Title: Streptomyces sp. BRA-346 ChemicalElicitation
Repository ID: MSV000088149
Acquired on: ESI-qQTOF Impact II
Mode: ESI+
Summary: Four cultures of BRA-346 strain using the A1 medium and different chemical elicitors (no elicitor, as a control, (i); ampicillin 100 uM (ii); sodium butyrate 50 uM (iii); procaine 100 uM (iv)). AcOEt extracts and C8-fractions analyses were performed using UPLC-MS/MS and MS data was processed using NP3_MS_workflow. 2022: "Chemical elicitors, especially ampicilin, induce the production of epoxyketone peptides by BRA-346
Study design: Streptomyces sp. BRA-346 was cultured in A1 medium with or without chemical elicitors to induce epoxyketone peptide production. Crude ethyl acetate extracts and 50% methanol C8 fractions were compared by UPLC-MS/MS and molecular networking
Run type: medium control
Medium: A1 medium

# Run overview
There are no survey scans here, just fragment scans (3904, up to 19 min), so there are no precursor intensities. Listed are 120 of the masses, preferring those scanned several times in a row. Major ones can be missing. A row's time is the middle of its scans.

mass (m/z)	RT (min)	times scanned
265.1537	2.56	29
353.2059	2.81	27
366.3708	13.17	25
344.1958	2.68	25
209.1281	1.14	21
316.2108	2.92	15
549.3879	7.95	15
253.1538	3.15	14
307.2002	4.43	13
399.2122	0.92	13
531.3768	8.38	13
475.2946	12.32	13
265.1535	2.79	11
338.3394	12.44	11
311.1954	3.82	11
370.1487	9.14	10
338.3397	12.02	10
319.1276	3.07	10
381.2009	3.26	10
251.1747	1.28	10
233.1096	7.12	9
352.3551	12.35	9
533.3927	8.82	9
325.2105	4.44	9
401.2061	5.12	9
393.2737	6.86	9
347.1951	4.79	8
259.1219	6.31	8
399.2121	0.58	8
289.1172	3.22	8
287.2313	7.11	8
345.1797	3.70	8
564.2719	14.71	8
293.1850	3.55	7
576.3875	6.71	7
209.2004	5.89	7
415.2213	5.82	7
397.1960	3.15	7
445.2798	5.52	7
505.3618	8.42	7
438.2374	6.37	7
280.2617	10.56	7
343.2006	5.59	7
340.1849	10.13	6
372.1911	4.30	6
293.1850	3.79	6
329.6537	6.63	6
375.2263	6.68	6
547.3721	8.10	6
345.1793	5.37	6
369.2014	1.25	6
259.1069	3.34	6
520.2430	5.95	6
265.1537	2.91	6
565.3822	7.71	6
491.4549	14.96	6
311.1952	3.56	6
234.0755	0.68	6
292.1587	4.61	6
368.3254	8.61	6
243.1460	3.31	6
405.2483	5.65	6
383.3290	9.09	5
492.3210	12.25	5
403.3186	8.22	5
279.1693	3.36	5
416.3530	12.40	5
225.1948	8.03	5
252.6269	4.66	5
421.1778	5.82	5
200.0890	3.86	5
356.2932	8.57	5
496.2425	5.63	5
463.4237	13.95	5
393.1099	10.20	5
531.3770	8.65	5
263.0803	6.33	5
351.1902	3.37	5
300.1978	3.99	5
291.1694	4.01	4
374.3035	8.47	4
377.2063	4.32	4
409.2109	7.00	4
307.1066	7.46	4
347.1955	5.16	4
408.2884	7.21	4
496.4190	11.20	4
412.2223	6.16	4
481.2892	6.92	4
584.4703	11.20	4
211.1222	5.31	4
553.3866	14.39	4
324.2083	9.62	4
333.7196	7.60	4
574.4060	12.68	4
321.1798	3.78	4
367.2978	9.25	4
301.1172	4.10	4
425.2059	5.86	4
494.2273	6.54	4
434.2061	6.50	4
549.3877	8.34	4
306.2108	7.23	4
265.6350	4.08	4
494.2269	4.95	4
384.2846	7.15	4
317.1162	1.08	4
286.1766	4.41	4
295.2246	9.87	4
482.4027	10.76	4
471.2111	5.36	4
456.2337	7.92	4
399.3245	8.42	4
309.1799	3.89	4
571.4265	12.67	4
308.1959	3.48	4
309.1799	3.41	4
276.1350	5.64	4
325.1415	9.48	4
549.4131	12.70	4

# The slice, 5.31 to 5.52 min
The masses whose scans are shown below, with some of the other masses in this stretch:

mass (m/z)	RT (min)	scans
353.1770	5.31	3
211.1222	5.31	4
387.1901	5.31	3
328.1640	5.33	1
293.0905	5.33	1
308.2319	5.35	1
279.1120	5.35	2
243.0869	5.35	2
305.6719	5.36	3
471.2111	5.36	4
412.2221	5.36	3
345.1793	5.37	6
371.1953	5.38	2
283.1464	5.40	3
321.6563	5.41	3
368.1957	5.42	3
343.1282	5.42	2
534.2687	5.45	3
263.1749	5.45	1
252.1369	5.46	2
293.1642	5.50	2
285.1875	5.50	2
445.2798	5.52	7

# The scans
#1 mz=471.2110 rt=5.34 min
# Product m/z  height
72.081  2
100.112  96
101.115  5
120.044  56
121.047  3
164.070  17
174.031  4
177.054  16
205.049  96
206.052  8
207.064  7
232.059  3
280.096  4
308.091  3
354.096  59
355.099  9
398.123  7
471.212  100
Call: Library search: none. Ranked ion formulas (unconfirmed): C25H31N2O7+ 0.20. Low-mass fragments fit 100.112 C6H14N+.

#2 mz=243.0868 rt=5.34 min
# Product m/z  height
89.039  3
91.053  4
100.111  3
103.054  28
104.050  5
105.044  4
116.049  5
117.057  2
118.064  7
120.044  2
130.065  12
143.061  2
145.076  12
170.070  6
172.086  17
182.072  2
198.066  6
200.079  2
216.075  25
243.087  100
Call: Neutral formula C12H10N4O2 ([M+H]+); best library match lumichrome, SMILES Cc1cc2nc3[nH]c(=O)[nH]c(=O)c3nc2cc1C. Compound class: Pteridines and derivatives.
Fragment ions: 243.087 C12H11N4O2+ (precursor); 216.075 C11H10N3O2+ loss of HCN; 198.066 C11H8N3O+ loss of CH3NO; 172.086 C10H10N3+ loss of C2HNO2; 170.070 C10H8N3+ loss of C2H3NO2; 145.076 C9H9N2+ loss of C3H2N2O2; 130.065 C9H8N+; 118.064 C8H8N+; 116.049 C8H6N+; 104.050 C7H6N+; 103.054 C8H7+; 91.053 C7H7+

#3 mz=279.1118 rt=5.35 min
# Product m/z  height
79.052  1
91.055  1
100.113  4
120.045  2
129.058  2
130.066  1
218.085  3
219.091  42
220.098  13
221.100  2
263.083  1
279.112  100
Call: Likely formula C17H14N2O2 ([M+H]+, ion C17H15N2O2+). (p = 0.77).
Fragment ions: 279.112 C17H15N2O2+ (precursor); 219.091 C15H11N2+ loss of C2H4O2

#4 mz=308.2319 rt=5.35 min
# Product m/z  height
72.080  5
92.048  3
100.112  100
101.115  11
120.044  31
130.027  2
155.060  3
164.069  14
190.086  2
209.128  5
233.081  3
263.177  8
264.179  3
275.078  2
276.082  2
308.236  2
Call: Likely amoxecaine, CCN(CC)CCN(CC)CCOC(=O)c1ccc(N)cc1 (C17H29N3O2, [M+H]+). (p = 0.72). Class: Benzene and substituted derivatives.
Fragment ions: 209.128 C11H17N2O2+ loss of C6H13N; 164.069 C9H10NO2+ (*CCOC(=O)c1ccc(N)cc1); 100.112 C6H14N+; 72.080 C4H10N+ (*N(CC)CC)
Chance of each structure for C17H29N3O2 [M+H]+: 72% amoxecaine, CCN(CC)CCN(CC)CCOC(=O)c1ccc(N)cc1; 28% none of these

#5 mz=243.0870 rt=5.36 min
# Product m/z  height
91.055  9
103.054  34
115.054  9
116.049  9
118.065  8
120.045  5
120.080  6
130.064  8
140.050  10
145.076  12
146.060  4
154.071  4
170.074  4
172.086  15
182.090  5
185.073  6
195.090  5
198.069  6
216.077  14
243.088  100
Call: [M+H]+ of C12H10N4O2: lumichrome, Cc1cc2nc3[nH]c(=O)[nH]c(=O)c3nc2cc1C. (p = 0.93). Class: Pteridines and derivatives.
Fragment ions: 243.088 C12H11N4O2+ (precursor); 172.086 C10H10N3+ loss of C2HNO2; 146.060 C9H8NO+ loss of C3H3N3O; 145.076 C9H9N2+ loss of C3H2N2O2; 140.050 C10H6N+; 130.064 C9H8N+; 118.065 C8H8N+; 116.049 C8H6N+; 115.054 C9H7+; 103.054 C8H7+; 91.055 C7H7+
Chance of each structure for C12H10N4O2 [M+H]+: 93% lumichrome, Cc1cc2nc3[nH]c(=O)[nH]c(=O)c3nc2cc1C; 7% none of these

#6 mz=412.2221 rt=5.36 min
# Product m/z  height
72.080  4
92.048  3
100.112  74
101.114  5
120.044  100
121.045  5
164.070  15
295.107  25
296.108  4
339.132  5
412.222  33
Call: Likely formula C23H29N3O4 ([M+H]+, ion C23H30N3O4+). (p = 0.98). Class: Benzene and substituted derivatives.
Fragment ions: 412.222 C23H30N3O4+ (precursor); 339.132 C19H19N2O4+ loss of C4H11N; 295.107 C17H15N2O3+; 164.070 C9H10NO2+; 100.112 C6H14N+
Chance of each structure for C23H29N3O4 [M+H]+: 10% CCN(CC)CCOC(=O)c1ccc(NC(=O)Cc2ccc(NC(C)=O)cc2)cc1; 90% none of these

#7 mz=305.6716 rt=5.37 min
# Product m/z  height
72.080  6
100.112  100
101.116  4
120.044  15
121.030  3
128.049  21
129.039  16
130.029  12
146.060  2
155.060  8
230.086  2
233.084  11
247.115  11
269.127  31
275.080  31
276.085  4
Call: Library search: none. No confident formula. Low-mass fragments fit 100.112 C6H14N+, 72.080 C4H10N+.

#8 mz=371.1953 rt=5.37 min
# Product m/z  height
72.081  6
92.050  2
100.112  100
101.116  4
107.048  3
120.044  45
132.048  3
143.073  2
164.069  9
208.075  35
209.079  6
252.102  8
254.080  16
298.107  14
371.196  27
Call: Likely formula C21H26N2O4 ([M+H]+, ion C21H27N2O4+). (p = 0.96). Class: Benzene and substituted derivatives.
Fragment ions: 371.196 C21H27N2O4+ (precursor); 298.107 C17H16NO4+ loss of C4H11N; 254.080 C15H12NO3+; 252.102 C16H14NO2+; 208.075 C14H10NO+; 164.069 C9H10NO2+; 100.112 C6H14N+; 72.081 C4H10N+
Chance of each structure for C21H26N2O4 [M+H]+: 18% CCN(CC)CCOC(=O)c1ccc(NC(=O)C(O)c2ccccc2)cc1 (in silico); 82% none of these

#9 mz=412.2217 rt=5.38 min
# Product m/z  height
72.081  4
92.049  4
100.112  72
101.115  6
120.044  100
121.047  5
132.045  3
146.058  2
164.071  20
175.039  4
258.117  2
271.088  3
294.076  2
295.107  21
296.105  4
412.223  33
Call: Likely formula C23H29N3O4 ([M+H]+, ion C23H30N3O4+). (p = 0.98). Class: Benzene and substituted derivatives.
Fragment ions: 412.223 C23H30N3O4+ (precursor); 295.107 C17H15N2O3+; 164.071 C9H10NO2+; 100.112 C6H14N+; 92.049 C6H6N+
Chance of each structure for C23H29N3O4 [M+H]+: 10% CCN(CC)CCOC(=O)c1ccc(NC(=O)Cc2ccc(NC(C)=O)cc2)cc1; 90% none of these

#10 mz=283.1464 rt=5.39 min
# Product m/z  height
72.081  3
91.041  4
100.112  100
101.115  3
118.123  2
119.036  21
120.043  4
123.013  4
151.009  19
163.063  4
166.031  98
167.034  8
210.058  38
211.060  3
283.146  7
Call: Likely formula C14H22N2O2S ([M+H]+, ion C14H23N2O2S+). (p = 1.00). Class: Benzene and substituted derivatives.
Fragment ions: 283.146 C14H23N2O2S+ (precursor); 210.058 C10H12NO2S+ loss of C4H11N; 166.031 C8H8NOS+; 100.112 C6H14N+
Chance of each structure for C14H22N2O2S [M+H]+: 21% CCN(CC)CCOC(=O)c1ccc(NSC)cc1 (in silico); 4% 2-(diethylamino)ethyl 4-amino-3-methylsulfanylbenzoate, CCN(CC)CCOC(=O)c1ccc(N)c(SC)c1; 75% none of these

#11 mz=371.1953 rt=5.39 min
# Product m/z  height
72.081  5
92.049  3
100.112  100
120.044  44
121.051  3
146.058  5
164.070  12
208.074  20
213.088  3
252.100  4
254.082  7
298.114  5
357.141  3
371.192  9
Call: Likely formula C21H26N2O4 ([M+H]+, ion C21H27N2O4+). (p = 0.96). Class: Benzene and substituted derivatives.
Fragment ions: 371.192 C21H27N2O4+ (precursor); 208.074 C14H10NO+; 164.070 C9H10NO2+; 100.112 C6H14N+; 72.081 C4H10N+
Chance of each structure for C21H26N2O4 [M+H]+: 18% CCN(CC)CCOC(=O)c1ccc(NC(=O)C(O)c2ccccc2)cc1 (in silico); 82% none of these

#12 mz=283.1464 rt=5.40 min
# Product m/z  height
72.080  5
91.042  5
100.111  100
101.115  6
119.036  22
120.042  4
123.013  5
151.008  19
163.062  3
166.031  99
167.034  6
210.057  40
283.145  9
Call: Likely formula C14H22N2O2S ([M+H]+, ion C14H23N2O2S+). (p = 1.00). Class: Benzene and substituted derivatives.
Fragment ions: 283.145 C14H23N2O2S+ (precursor); 210.057 C10H12NO2S+ loss of C4H11N; 166.031 C8H8NOS+; 100.111 C6H14N+; 72.080 C4H10N+
Chance of each structure for C14H22N2O2S [M+H]+: 21% CCN(CC)CCOC(=O)c1ccc(NSC)cc1 (in silico); 4% 2-(diethylamino)ethyl 4-amino-3-methylsulfanylbenzoate, CCN(CC)CCOC(=O)c1ccc(N)c(SC)c1; 75% none of these

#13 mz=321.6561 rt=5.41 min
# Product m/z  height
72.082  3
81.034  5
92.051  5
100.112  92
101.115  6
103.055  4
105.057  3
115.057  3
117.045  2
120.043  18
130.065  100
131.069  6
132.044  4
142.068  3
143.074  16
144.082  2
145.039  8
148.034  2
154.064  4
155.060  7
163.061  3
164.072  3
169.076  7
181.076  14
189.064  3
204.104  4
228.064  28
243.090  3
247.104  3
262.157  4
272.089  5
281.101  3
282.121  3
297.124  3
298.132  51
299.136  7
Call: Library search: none. No confident formula. Low-mass fragments fit 100.112 C6H14N+.

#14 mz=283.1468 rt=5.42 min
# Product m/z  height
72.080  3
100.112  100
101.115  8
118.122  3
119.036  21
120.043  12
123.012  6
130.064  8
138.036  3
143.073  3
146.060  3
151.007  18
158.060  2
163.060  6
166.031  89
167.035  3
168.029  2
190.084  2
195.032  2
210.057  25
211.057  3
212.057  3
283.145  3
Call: Likely formula C14H22N2O2S ([M+H]+, ion C14H23N2O2S+). (p = 1.00). Class: Benzene and substituted derivatives.
Fragment ions: 283.145 C14H23N2O2S+ (precursor); 210.057 C10H12NO2S+ loss of C4H11N; 166.031 C8H8NOS+; 130.064 C9H8N+; 100.112 C6H14N+
Chance of each structure for C14H22N2O2S [M+H]+: 21% CCN(CC)CCOC(=O)c1ccc(NSC)cc1 (in silico); 4% 2-(diethylamino)ethyl 4-amino-3-methylsulfanylbenzoate, CCN(CC)CCOC(=O)c1ccc(N)c(SC)c1; 75% none of these

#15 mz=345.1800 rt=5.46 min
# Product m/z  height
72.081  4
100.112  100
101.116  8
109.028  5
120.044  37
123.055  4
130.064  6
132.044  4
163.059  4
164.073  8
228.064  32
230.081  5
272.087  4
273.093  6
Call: Likely formula C19H24N2O4 ([M+H]+, ion C19H25N2O4+). (p = 0.97). Class: Benzene and substituted derivatives.
Fragment ions: 230.081 C13H12NO3+; 228.064 C13H10NO3+; 132.044 C8H6NO+; 130.064 C9H8N+; 123.055 C6H7N2O+; 109.028 C6H5O2+; 100.112 C6H14N+; 72.081 C4H10N+
Chance of each structure for C19H24N2O4 [M+H]+: 13% CCN(CC)CCOC(=O)c1ccc(NCc2ccc(C=O)o2)cc1 (in silico); 11% CCN(CC)CCOC(=O)c1ccc(NC(=O)c2ccc(C)o2)cc1; 76% none of these

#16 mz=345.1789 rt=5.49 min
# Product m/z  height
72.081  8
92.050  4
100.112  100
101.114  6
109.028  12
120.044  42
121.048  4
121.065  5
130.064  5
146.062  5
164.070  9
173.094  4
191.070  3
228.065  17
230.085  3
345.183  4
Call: Likely formula C19H24N2O4 ([M+H]+, ion C19H25N2O4+). (p = 0.95). Class: Benzene and substituted derivatives.
Fragment ions: 345.183 C19H25N2O4+ (precursor); 228.065 C13H10NO3+; 164.070 C9H10NO2+; 130.064 C9H8N+; 109.028 C6H5O2+; 100.112 C6H14N+; 72.081 C4H10N+
Chance of each structure for C19H24N2O4 [M+H]+: 13% CCN(CC)CCOC(=O)c1ccc(NCc2ccc(C=O)o2)cc1 (in silico); 11% CCN(CC)CCOC(=O)c1ccc(NC(=O)c2ccc(C)o2)cc1; 76% none of these

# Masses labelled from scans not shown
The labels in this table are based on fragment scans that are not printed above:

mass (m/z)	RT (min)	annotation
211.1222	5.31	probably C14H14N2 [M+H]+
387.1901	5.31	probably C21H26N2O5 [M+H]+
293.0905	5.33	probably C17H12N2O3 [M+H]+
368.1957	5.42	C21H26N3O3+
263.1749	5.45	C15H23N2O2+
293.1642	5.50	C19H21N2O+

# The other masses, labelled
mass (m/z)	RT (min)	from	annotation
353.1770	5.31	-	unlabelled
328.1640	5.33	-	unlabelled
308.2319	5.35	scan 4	likely amoxecaine, C17H29N3O2 [M+H]+
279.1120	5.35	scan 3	probably C17H14N2O2 [M+H]+
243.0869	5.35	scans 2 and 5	putatively lumichrome, C12H10N4O2 [M+H]+
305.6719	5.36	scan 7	unlabelled
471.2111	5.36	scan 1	unlabelled
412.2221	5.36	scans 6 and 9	probably C23H29N3O4 [M+H]+
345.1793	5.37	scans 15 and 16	probably C19H24N2O4 [M+H]+
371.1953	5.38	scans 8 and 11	probably C21H26N2O4 [M+H]+
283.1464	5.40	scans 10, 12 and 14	probably C14H22N2O2S [M+H]+
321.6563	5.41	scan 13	unlabelled
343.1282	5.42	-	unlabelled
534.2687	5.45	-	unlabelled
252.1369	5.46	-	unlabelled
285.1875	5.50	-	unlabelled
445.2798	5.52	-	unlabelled